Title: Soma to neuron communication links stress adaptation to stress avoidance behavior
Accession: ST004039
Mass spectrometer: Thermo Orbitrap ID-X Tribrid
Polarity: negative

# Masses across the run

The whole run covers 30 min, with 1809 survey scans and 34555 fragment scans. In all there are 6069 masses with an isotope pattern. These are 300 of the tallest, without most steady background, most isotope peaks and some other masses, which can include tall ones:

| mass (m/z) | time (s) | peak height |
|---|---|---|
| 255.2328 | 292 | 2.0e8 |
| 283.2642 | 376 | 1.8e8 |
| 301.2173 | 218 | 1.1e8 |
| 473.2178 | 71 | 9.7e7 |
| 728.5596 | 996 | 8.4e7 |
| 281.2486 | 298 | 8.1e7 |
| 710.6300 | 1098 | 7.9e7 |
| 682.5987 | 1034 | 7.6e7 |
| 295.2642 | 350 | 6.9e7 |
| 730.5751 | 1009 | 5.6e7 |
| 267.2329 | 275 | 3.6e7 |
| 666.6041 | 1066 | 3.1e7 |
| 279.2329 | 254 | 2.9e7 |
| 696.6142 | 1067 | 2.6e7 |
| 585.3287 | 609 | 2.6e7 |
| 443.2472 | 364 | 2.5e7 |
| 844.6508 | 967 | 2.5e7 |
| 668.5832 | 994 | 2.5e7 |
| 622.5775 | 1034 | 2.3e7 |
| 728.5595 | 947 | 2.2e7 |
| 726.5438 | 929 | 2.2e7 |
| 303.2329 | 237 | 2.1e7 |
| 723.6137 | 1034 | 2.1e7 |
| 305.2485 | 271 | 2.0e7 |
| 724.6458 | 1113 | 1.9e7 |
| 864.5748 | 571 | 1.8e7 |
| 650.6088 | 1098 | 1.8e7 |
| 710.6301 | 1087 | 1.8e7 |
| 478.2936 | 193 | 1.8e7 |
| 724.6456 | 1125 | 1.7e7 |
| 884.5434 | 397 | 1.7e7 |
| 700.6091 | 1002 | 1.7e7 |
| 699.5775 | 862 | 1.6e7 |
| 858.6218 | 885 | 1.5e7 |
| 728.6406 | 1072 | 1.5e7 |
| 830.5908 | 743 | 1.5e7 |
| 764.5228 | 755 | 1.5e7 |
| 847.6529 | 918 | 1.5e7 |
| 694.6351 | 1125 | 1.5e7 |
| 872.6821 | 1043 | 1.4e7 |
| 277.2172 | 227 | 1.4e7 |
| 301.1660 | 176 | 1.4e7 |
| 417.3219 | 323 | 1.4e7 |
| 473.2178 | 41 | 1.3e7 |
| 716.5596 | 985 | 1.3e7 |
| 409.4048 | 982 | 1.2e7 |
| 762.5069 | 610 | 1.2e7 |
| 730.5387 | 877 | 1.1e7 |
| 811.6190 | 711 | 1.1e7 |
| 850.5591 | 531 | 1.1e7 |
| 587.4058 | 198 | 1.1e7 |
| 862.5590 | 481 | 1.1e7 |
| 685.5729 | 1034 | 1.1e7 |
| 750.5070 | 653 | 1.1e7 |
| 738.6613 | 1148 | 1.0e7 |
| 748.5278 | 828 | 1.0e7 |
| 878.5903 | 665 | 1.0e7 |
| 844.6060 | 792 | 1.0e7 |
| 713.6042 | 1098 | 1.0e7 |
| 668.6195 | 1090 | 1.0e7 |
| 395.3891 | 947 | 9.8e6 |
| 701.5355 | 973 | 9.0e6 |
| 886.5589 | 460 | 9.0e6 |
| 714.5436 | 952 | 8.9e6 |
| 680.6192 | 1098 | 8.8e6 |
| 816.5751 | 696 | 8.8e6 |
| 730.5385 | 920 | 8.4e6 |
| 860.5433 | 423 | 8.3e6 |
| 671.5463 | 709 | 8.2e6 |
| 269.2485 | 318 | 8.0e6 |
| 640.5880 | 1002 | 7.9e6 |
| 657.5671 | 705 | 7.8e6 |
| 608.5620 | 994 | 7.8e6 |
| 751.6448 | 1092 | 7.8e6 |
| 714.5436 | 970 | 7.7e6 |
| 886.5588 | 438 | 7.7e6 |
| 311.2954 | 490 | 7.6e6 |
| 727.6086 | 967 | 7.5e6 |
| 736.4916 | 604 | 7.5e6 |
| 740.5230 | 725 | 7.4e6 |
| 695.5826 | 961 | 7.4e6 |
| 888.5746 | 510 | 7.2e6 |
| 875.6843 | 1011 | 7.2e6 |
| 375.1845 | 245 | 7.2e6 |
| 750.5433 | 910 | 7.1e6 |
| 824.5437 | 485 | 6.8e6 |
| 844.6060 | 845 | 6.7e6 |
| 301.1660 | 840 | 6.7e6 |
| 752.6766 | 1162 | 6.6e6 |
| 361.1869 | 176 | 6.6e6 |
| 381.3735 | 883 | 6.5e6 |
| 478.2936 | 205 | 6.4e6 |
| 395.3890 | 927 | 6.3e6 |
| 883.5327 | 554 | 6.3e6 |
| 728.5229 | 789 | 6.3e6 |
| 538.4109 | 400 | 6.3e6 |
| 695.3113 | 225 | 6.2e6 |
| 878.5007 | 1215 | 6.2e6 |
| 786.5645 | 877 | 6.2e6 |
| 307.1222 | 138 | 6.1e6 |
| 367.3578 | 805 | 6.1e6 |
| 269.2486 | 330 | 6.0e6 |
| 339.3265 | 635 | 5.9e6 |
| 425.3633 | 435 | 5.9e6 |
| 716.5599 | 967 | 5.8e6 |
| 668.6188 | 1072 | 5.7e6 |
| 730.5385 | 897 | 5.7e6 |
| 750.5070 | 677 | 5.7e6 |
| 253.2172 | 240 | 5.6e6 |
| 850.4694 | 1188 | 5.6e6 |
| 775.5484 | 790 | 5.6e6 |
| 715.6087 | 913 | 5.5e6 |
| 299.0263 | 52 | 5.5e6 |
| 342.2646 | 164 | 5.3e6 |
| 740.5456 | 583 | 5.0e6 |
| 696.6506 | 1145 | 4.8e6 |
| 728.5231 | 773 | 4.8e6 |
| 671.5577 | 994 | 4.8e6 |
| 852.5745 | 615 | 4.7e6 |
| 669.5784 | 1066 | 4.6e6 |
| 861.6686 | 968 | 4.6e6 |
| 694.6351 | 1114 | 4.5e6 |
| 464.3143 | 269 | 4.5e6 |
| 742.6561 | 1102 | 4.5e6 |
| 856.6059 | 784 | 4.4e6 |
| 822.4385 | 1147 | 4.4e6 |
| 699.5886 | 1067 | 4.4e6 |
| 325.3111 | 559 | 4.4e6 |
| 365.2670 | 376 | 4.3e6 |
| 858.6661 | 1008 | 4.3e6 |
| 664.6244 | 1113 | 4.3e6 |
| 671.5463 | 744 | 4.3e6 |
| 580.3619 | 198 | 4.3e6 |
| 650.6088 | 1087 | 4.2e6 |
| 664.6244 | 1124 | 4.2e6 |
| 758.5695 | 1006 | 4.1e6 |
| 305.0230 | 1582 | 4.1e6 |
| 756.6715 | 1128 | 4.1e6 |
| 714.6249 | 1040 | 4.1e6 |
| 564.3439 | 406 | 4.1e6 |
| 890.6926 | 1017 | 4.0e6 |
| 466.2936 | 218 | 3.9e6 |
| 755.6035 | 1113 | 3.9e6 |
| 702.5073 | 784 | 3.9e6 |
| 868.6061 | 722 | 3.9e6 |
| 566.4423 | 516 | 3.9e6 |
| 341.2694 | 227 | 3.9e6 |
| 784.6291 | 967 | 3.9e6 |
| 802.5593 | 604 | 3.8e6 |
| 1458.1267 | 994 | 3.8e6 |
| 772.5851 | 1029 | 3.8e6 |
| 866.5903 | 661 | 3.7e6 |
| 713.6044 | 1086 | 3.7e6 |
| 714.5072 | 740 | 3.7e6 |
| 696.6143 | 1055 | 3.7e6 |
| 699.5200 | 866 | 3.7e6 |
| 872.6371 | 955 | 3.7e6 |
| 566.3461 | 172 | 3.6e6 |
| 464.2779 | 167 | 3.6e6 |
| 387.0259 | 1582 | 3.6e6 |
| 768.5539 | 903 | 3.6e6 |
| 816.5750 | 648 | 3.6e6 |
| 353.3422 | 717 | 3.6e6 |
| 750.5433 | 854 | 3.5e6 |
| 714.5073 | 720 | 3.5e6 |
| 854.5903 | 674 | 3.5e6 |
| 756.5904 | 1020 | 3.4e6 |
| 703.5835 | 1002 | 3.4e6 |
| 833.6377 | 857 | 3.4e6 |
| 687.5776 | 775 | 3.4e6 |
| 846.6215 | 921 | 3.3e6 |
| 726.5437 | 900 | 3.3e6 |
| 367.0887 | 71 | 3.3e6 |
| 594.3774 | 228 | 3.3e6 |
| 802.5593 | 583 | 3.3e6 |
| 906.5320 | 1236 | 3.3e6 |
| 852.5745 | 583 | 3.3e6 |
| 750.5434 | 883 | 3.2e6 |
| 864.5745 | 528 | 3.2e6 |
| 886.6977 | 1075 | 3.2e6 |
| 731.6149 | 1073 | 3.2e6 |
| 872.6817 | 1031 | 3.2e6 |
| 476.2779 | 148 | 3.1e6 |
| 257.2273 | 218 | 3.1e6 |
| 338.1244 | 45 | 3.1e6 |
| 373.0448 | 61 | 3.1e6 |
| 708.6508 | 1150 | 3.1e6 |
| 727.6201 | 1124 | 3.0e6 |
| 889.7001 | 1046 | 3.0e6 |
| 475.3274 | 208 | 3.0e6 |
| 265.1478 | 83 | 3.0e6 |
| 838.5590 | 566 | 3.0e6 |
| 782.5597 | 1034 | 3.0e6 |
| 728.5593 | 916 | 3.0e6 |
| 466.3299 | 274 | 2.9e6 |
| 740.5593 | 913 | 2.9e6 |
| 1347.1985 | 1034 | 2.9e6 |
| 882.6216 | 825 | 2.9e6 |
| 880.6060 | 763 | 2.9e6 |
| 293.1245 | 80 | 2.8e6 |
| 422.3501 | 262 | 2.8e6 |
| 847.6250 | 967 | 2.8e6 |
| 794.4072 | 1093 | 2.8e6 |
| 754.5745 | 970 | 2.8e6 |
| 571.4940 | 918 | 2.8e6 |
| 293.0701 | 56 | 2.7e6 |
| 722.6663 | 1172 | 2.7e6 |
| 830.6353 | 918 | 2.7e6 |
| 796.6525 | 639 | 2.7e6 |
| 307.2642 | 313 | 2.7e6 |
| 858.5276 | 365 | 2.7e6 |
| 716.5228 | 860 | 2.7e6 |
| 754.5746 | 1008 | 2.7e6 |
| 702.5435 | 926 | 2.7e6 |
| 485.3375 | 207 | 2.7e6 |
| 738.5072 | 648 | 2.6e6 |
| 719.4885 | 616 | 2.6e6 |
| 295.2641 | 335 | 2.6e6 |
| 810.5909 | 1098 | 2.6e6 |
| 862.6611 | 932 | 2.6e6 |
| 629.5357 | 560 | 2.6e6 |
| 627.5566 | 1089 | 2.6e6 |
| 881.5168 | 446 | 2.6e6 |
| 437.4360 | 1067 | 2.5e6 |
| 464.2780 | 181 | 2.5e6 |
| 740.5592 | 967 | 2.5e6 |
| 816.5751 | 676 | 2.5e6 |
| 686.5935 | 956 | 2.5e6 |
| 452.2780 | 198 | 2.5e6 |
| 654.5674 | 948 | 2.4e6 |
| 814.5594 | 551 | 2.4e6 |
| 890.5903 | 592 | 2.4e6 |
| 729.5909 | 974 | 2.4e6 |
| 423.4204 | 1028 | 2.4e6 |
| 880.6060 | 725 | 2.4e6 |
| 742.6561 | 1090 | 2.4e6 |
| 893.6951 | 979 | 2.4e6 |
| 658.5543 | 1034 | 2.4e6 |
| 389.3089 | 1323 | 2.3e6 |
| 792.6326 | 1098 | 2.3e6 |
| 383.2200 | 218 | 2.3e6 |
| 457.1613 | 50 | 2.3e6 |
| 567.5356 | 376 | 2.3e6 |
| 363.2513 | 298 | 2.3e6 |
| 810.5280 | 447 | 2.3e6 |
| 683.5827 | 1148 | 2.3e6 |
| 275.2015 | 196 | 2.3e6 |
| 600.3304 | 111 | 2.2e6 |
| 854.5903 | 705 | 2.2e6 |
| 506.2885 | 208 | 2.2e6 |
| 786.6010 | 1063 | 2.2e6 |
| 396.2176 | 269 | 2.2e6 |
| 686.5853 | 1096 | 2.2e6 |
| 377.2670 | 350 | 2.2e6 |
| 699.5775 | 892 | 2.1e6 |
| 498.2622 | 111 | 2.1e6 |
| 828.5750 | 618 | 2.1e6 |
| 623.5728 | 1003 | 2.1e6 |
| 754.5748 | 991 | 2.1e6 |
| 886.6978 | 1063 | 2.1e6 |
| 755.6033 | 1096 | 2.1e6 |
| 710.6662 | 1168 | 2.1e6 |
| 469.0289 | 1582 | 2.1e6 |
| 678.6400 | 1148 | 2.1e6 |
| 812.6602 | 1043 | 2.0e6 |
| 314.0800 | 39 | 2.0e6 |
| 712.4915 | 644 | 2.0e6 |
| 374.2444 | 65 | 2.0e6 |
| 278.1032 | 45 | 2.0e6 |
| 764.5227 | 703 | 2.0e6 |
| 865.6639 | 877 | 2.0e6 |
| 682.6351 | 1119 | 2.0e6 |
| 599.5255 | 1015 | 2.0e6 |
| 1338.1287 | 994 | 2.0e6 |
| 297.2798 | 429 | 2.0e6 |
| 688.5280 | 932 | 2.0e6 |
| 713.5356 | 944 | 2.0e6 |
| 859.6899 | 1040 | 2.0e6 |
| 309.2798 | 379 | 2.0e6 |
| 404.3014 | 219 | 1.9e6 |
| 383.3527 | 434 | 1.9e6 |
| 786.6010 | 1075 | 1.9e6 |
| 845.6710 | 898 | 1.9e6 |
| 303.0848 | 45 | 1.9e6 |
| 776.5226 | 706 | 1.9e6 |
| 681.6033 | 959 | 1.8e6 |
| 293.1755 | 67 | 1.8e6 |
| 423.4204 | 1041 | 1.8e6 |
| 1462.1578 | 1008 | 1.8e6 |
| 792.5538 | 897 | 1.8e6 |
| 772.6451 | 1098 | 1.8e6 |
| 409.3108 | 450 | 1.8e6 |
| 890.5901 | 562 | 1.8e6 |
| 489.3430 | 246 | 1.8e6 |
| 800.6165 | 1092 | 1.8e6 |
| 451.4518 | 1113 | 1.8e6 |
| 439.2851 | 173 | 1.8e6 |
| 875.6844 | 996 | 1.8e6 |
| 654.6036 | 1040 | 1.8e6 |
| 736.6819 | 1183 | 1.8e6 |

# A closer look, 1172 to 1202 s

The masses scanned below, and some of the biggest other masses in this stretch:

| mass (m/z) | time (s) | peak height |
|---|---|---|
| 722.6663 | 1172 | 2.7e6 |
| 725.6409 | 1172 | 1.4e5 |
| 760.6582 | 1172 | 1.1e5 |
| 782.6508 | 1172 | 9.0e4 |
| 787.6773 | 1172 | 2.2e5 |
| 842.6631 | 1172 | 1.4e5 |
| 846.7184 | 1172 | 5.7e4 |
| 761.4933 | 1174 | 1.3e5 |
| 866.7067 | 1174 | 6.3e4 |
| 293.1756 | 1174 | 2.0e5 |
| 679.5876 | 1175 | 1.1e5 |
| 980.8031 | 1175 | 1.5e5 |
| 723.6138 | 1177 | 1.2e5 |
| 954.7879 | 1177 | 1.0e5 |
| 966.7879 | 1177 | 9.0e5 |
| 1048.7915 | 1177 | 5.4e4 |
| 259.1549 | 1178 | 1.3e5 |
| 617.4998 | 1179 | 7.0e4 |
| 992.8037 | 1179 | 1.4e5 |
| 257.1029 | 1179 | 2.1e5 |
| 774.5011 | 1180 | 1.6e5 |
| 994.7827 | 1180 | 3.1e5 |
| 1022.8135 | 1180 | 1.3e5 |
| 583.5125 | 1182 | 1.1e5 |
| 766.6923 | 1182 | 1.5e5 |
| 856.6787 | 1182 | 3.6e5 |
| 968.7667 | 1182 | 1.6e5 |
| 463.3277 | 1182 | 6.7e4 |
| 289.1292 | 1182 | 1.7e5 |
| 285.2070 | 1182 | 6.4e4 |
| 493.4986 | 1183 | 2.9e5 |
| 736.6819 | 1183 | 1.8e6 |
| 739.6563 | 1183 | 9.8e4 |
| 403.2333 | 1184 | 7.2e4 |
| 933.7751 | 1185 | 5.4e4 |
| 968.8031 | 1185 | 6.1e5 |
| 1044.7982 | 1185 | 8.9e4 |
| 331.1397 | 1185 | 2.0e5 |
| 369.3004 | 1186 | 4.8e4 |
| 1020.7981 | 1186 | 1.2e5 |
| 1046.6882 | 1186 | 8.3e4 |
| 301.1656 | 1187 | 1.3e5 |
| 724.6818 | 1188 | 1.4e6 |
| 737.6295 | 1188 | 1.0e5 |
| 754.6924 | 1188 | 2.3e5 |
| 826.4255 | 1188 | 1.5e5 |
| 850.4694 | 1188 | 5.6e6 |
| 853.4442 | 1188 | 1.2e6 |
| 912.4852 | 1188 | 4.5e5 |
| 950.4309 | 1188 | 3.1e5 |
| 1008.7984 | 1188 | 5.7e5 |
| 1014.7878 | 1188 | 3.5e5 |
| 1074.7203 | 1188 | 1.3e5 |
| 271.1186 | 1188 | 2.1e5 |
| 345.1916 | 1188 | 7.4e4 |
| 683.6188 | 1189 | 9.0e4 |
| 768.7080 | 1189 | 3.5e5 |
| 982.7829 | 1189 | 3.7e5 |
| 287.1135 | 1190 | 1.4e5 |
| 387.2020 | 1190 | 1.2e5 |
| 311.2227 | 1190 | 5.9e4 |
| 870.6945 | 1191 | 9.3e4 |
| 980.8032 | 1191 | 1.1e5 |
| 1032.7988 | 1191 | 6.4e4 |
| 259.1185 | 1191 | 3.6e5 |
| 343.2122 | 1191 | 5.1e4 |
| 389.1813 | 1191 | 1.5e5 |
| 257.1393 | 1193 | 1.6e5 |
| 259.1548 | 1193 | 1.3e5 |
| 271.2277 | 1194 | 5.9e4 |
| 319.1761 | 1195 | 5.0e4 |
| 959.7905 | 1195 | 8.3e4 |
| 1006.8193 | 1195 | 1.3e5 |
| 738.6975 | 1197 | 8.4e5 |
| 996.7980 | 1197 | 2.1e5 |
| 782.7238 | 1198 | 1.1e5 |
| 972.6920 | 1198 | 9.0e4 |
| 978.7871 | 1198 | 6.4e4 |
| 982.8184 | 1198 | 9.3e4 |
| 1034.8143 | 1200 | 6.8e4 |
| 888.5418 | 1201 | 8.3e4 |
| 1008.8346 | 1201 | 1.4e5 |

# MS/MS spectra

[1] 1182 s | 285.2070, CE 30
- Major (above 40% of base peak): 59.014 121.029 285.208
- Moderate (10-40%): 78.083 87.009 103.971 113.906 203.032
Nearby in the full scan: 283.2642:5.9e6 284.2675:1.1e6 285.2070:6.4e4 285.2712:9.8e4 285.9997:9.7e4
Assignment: The ion is C16H29O4-. Estimated probability 1.00.
Peak formulas, by exact mass:
  59.014 C2H3O2-
  87.009 C3H3O3- loss of C13H26O
  121.029 C7H5O2-
  285.208 C16H29O4- precursor

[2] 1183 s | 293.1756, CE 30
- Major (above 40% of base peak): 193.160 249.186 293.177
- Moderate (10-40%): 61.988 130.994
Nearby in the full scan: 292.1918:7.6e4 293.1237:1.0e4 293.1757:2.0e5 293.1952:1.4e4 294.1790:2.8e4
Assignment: The ion is C17H25O4-. Estimated probability 0.99.
Peak formulas, by exact mass:
  193.160 C13H21O- loss of C4H4O3
  249.186 C16H25O2- loss of CO2
  293.177 C17H25O4- precursor

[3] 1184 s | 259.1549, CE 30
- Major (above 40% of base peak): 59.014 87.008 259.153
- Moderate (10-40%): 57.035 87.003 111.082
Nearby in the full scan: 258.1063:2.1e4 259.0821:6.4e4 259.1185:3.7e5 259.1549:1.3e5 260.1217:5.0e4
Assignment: The ion is C13H23O5-. Estimated probability 0.97.
Peak formulas, by exact mass:
  57.035 C3H5O-
  59.014 C2H3O2-
  87.008 C3H3O3- loss of C10H20O2
  111.082 C7H11O- loss of C6H12O4
  259.153 C13H23O5- precursor

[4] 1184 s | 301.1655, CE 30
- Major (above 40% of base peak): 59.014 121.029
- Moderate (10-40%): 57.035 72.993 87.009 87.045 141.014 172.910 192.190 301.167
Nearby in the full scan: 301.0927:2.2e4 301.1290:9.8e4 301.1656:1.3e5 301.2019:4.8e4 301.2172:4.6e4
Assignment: The ion is C15H25O6-. Estimated probability 0.99.
Peak formulas, by exact mass:
  57.035 C3H5O-
  59.014 C2H3O2-
  72.993 C2HO3-
  87.009 C3H3O3-
  87.045 C4H7O2-
  121.029 C7H5O2-
  301.167 C15H25O6- precursor

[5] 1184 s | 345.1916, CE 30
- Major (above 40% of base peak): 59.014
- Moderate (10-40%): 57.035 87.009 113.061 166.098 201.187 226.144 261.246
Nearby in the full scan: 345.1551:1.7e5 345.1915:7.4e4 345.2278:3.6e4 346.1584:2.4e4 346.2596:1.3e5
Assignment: The ion is C17H29O7-. Estimated probability 0.98.
Peak formulas, by exact mass:
  57.035 C3H5O-
  59.014 C2H3O2-
  87.009 C3H3O3-
  113.061 C6H9O2-

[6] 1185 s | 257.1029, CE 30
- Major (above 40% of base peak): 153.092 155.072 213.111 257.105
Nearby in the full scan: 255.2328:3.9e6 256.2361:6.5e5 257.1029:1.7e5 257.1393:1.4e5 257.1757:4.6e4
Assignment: The ion is C12H17O6-. Estimated probability 0.93.
Possible structures for C12H18O6 [M-H]- (probability):
  2,6-diacetyl-3-methylheptanedioic acid, CC(=O)C(CCC(C)C(C(C)=O)C(=O)O)C(=O)O (9%)
  C=CC(C(=O)O)C1OC(OC)C2OC(C)(C)OC21 (3%)
  other (88%)
Peak formulas, by exact mass:
  153.092 C9H13O2- loss of C3H4O4
  155.072 C8H11O3- loss of C4H6O3
  257.105 C12H17O6- precursor

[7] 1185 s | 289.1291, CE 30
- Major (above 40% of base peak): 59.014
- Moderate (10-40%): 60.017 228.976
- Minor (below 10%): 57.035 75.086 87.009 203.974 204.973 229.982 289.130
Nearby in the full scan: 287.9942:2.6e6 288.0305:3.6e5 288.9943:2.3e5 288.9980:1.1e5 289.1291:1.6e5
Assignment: The ion is C13H21O7-. This ion alone may not settle the call. Estimated probability 0.96.
Peak formulas, by exact mass:
  57.035 C3H5O-
  59.014 C2H3O2-
  87.009 C3H3O3-
  289.130 C13H21O7- precursor

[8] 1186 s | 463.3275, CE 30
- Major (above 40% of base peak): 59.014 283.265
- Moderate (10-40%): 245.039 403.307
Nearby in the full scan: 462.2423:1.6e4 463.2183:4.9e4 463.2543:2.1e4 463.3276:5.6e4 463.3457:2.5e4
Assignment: The ion is C24H47O8-. This ion alone may not settle the call. Estimated probability 0.93.
Peak formulas, by exact mass:
  59.014 C2H3O2-
  283.265 C18H35O2- loss of C6H12O6
  403.307 C22H43O6- loss of C2H4O2

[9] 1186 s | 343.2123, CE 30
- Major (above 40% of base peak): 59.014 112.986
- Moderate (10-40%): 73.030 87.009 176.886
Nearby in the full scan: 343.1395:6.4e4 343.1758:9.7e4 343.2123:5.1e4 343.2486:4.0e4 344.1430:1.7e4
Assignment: The ion is C18H31O6-. Estimated probability 0.91.
Peak formulas, by exact mass:
  59.014 C2H3O2-
  73.030 C3H5O2-
  87.009 C3H3O3-

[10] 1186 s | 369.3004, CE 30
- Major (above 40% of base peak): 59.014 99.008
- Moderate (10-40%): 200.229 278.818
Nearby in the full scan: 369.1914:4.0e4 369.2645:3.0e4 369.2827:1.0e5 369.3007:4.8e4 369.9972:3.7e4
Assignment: The ion is C22H41O4-. Estimated probability 0.97.
Peak formulas, by exact mass:
  59.014 C2H3O2-
  99.008 C4H3O3-

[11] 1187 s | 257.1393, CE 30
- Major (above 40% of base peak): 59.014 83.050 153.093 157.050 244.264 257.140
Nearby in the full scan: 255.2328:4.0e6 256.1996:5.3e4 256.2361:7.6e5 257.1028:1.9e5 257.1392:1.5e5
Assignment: The ion is C13H21O5-. Estimated probability 0.92.
Peak formulas, by exact mass:
  59.014 C2H3O2- loss of C11H18O3
  83.050 C5H7O- loss of C8H14O4
  153.093 C9H13O2- loss of C4H8O3
  157.050 C7H9O4- loss of C6H12O
  257.140 C13H21O5- precursor

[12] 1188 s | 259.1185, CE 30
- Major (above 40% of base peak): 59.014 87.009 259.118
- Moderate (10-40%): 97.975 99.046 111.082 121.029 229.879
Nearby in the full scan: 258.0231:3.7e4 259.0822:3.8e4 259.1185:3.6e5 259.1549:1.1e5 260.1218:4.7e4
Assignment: The ion is C12H19O6-. Estimated probability 0.99.
Peak formulas, by exact mass:
  59.014 C2H3O2-
  87.009 C3H3O3- loss of C9H16O3
  99.046 C5H7O2- loss of C7H12O4
  111.082 C7H11O- loss of C5H8O5
  121.029 C7H5O2-
  259.118 C12H19O6- precursor

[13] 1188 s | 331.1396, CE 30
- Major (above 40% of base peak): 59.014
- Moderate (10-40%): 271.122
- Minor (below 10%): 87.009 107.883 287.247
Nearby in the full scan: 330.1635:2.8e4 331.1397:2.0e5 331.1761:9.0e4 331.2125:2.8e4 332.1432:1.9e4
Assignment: The ion is C15H23O8-. Estimated probability 0.94.
Peak formulas, by exact mass:
  59.014 C2H3O2-
  87.009 C3H3O3-

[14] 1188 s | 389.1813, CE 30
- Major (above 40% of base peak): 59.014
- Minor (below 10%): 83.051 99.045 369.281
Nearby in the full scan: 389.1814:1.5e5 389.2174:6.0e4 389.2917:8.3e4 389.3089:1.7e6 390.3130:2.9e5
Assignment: The ion is C18H29O9-. Estimated probability 0.95.
Peak formulas, by exact mass:
  59.014 C2H3O2-

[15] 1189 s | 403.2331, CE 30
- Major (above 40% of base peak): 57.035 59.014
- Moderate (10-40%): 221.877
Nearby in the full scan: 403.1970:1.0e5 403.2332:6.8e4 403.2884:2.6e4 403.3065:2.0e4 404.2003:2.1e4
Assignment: The ion is C20H35O8-. Estimated probability 0.94.
Peak formulas, by exact mass:
  57.035 C3H5O-
  59.014 C2H3O2-

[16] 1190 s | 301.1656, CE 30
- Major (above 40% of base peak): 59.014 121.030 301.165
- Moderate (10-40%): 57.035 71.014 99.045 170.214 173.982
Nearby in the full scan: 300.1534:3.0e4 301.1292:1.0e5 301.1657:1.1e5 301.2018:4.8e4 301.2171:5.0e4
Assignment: The ion is C15H25O6-. Estimated probability 0.99.
Peak formulas, by exact mass:
  57.035 C3H5O-
  59.014 C2H3O2-
  71.014 C3H3O2-
  99.045 C5H7O2-
  121.030 C7H5O2-
  301.165 C15H25O6- precursor

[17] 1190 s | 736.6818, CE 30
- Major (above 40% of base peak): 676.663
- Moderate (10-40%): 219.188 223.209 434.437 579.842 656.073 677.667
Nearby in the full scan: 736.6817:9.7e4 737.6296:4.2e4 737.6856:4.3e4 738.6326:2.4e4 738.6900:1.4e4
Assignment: C46H90NO5-; most likely C44H87NO3 as [M+CH3COO]-. No structure assigned. Estimated probability 0.94.
Peak formulas, by exact mass:
  434.437 C29H56NO-
  676.663 C44H86NO3- loss of C2H4O2

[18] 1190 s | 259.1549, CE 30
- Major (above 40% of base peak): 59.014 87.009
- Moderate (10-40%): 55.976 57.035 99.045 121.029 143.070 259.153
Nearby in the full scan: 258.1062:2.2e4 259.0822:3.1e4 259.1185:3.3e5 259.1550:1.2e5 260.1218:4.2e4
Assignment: The ion is C13H23O5-. Estimated probability 1.00.
Peak formulas, by exact mass:
  57.035 C3H5O-
  59.014 C2H3O2-
  87.009 C3H3O3- loss of C10H20O2
  99.045 C5H7O2- loss of C8H16O3
  121.029 C7H5O2-
  143.070 C7H11O3- loss of C6H12O2
  259.153 C13H23O5- precursor

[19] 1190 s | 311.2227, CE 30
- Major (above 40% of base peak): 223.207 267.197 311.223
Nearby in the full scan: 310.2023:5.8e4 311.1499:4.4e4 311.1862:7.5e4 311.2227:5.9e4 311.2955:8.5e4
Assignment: The ion is C18H31O4-. Estimated probability 0.98.
Peak formulas, by exact mass:
  223.207 C15H27O- loss of C3H4O3
  267.197 C16H27O3- loss of C2H4O
  311.223 C18H31O4- precursor

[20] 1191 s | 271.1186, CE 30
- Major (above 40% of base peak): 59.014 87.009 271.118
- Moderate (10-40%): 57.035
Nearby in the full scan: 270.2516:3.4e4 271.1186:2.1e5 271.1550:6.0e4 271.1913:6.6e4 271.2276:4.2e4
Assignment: The ion is C13H19O6-. Estimated probability 0.99.
Peak formulas, by exact mass:
  57.035 C3H5O-
  59.014 C2H3O2-
  87.009 C3H3O3- loss of C10H16O3
  271.118 C13H19O6- precursor

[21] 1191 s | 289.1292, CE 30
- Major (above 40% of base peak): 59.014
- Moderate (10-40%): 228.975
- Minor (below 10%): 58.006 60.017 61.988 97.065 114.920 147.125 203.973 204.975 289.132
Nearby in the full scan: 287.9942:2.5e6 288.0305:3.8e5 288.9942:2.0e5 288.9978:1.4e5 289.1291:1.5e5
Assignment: The ion is C13H21O7-. This ion alone may not settle the call. Estimated probability 0.96.
Peak formulas, by exact mass:
  59.014 C2H3O2-
  97.065 C6H9O- loss of C7H12O6
  289.132 C13H21O7- precursor

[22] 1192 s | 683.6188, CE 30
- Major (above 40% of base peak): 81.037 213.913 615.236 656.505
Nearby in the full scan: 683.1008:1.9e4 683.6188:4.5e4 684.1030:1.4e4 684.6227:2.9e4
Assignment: Tentative composition C42H83O6-. Some main peaks are unassigned, so the spectrum may be mixed.

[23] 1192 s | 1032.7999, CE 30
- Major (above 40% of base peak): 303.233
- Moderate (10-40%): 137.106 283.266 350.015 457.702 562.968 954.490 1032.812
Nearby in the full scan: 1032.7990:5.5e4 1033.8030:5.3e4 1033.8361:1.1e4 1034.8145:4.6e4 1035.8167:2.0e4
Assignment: Tentative composition C61H111NO9P-. This scan alone may not settle the call.

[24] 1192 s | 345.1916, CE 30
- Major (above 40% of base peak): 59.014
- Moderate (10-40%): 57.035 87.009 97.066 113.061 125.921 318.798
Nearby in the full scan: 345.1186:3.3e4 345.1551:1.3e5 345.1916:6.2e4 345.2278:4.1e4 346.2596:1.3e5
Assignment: The ion is C17H29O7-. Estimated probability 0.98.
Peak formulas, by exact mass:
  57.035 C3H5O-
  59.014 C2H3O2-
  87.009 C3H3O3-
  97.066 C6H9O-
  113.061 C6H9O2-

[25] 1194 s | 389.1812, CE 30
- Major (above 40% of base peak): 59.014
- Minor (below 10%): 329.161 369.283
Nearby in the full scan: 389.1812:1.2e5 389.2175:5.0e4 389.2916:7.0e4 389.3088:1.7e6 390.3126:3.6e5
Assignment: The ion is C18H29O9-. Estimated probability 0.94.
Peak formulas, by exact mass:
  59.014 C2H3O2-

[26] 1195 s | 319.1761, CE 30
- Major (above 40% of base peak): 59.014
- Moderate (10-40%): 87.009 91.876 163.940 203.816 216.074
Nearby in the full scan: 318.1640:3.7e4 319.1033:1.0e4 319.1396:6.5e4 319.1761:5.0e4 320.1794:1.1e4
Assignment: Tentative composition C15H27O7-. This ion alone may not settle the call. Estimated probability 0.87. The spectrum may be mixed.
Peak formulas, by exact mass:
  59.014 C2H3O2-
  87.009 C3H3O3-

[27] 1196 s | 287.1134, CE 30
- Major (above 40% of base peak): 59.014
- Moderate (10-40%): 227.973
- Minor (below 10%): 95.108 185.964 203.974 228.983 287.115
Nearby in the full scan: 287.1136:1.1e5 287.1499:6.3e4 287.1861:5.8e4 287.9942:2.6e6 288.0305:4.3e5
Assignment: Tentative composition C13H19O7-. Estimated probability 0.56. The spectrum may be mixed.
Peak formulas, by exact mass:
  59.014 C2H3O2-
  287.115 C13H19O7- precursor

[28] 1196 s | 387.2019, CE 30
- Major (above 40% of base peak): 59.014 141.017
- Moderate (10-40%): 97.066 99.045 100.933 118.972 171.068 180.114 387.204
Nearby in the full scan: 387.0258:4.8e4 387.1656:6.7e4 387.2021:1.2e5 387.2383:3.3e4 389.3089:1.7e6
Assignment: Tentative composition C19H31O8-. This scan alone may not settle the call. Some main peaks are unassigned, so the spectrum may be mixed. The spectrum may be mixed.

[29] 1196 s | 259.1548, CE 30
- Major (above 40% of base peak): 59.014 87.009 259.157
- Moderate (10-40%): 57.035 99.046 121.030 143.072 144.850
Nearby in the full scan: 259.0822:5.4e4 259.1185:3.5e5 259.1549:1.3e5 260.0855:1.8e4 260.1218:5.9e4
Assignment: No formula scored well. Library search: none. The spectrum may be mixed.

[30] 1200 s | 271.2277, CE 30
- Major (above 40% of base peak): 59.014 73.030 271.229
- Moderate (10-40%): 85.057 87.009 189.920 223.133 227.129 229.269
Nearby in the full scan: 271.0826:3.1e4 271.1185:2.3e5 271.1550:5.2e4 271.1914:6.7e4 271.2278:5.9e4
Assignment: Tentative composition C16H31O3-. The spectrum may be mixed.

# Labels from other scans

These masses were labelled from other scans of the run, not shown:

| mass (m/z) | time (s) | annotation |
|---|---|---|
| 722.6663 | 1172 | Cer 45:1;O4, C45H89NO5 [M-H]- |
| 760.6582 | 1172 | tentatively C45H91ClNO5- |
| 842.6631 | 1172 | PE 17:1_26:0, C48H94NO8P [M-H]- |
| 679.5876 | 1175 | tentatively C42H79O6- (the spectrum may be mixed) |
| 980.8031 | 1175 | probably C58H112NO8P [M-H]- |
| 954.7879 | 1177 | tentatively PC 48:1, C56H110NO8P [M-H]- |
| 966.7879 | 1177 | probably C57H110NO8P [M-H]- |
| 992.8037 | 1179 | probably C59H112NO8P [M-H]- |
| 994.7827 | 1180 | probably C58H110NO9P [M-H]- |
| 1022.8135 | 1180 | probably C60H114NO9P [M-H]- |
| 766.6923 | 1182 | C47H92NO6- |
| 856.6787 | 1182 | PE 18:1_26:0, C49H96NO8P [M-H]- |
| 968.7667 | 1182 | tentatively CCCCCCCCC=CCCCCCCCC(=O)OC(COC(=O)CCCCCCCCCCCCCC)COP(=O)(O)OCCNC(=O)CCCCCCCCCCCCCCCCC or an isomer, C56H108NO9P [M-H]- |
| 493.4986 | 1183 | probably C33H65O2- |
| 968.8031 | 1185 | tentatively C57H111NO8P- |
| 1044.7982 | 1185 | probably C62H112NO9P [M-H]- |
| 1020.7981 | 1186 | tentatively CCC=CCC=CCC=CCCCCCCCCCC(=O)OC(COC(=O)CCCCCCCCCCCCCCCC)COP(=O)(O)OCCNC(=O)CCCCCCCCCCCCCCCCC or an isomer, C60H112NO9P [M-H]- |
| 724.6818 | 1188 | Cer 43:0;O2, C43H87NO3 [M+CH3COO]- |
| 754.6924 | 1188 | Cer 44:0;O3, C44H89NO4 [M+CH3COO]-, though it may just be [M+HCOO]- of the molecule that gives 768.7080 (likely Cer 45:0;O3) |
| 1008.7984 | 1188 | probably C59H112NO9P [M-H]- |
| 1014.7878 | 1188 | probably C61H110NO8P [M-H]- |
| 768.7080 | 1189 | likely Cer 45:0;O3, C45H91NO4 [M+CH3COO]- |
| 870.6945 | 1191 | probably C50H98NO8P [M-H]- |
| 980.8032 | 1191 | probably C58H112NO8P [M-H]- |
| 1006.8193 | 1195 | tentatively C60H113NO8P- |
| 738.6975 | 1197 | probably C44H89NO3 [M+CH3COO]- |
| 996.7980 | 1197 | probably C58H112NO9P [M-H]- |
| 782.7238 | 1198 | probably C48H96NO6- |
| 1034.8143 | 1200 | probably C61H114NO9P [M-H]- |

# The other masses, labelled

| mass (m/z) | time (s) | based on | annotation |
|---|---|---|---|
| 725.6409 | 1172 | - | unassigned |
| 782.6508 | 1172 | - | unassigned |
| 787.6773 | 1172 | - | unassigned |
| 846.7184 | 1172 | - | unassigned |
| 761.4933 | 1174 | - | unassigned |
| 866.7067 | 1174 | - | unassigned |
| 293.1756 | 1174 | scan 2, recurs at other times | C17H25O4- (perhaps background, or a peak's tail) |
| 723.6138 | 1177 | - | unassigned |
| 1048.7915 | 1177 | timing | probably [M-H+CH3COONa]- of the molecule that gives 966.7879 (C57H110NO8P) |
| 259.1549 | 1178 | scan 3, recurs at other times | C13H23O5- (perhaps background, or a peak's tail) |
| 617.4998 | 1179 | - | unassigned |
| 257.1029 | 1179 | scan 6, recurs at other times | C12H17O6- (perhaps background, or a peak's tail) |
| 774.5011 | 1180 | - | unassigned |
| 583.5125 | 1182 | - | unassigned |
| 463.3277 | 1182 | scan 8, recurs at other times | probably C24H47O8- (perhaps background, or a peak's tail) |
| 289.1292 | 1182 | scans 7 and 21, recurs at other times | probably C13H21O7- (perhaps background, or a peak's tail) |
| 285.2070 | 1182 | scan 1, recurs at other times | C16H29O4- (perhaps background, or a peak's tail) |
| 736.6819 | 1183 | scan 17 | probably C44H87NO3 [M+CH3COO]- |
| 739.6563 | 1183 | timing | probably [M+NO3]- of the molecule that gives 736.6819 (C44H87NO3) |
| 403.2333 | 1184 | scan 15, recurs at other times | C20H35O8- (perhaps background, or a peak's tail) |
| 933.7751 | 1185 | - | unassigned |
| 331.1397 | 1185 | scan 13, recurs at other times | C15H23O8- (perhaps background, or a peak's tail) |
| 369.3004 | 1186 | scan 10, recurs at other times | C22H41O4- (perhaps background, or a peak's tail) |
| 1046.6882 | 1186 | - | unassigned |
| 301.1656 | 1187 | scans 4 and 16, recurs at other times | C15H25O6- (perhaps background, or a peak's tail) |
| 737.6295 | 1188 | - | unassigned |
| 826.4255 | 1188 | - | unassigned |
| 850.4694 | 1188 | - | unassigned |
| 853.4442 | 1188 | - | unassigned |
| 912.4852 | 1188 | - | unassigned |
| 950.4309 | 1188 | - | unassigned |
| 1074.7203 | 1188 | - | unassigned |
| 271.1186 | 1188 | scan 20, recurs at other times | C13H19O6- (perhaps background, or a peak's tail) |
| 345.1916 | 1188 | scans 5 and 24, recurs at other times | C17H29O7- (perhaps background, or a peak's tail) |
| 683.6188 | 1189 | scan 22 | tentatively C42H83O6- (the spectrum may be mixed) |
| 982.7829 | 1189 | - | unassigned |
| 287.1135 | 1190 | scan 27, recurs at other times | tentatively C13H19O7- (the spectrum may be mixed) (perhaps background, or a peak's tail) |
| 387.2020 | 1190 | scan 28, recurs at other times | tentatively C19H31O8- (the spectrum may be mixed) (perhaps background, or a peak's tail) |
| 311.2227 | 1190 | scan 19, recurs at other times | C18H31O4- (perhaps background, or a peak's tail) |
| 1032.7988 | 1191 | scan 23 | tentatively C61H111NO9P- |
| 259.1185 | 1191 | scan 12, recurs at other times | C12H19O6- (perhaps background, or a peak's tail) |
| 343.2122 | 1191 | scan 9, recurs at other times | C18H31O6- (perhaps background, or a peak's tail) |
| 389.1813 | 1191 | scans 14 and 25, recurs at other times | C18H29O9- (perhaps background, or a peak's tail) |
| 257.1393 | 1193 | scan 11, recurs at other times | C13H21O5- (perhaps background, or a peak's tail) |
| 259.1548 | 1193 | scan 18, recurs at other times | C13H23O5- (perhaps background, or a peak's tail) |
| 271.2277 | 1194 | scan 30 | tentatively C16H31O3- (the spectrum may be mixed) |
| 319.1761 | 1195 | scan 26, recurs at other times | tentatively C15H27O7- (the spectrum may be mixed) (perhaps background, or a peak's tail) |
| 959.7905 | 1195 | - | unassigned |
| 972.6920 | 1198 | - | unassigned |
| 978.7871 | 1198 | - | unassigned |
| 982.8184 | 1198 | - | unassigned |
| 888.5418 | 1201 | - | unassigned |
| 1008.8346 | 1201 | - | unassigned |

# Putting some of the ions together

- At 1177 s, 2 masses probably come from one molecule, C57H110NO8P: 966.7879 [M-H]- and 1048.7915 [M-H+CH3COONa]-.
- At 1183 s, 2 masses probably come from one molecule, C44H87NO3: 736.6819 [M+CH3COO]- and 739.6563 [M+NO3]-.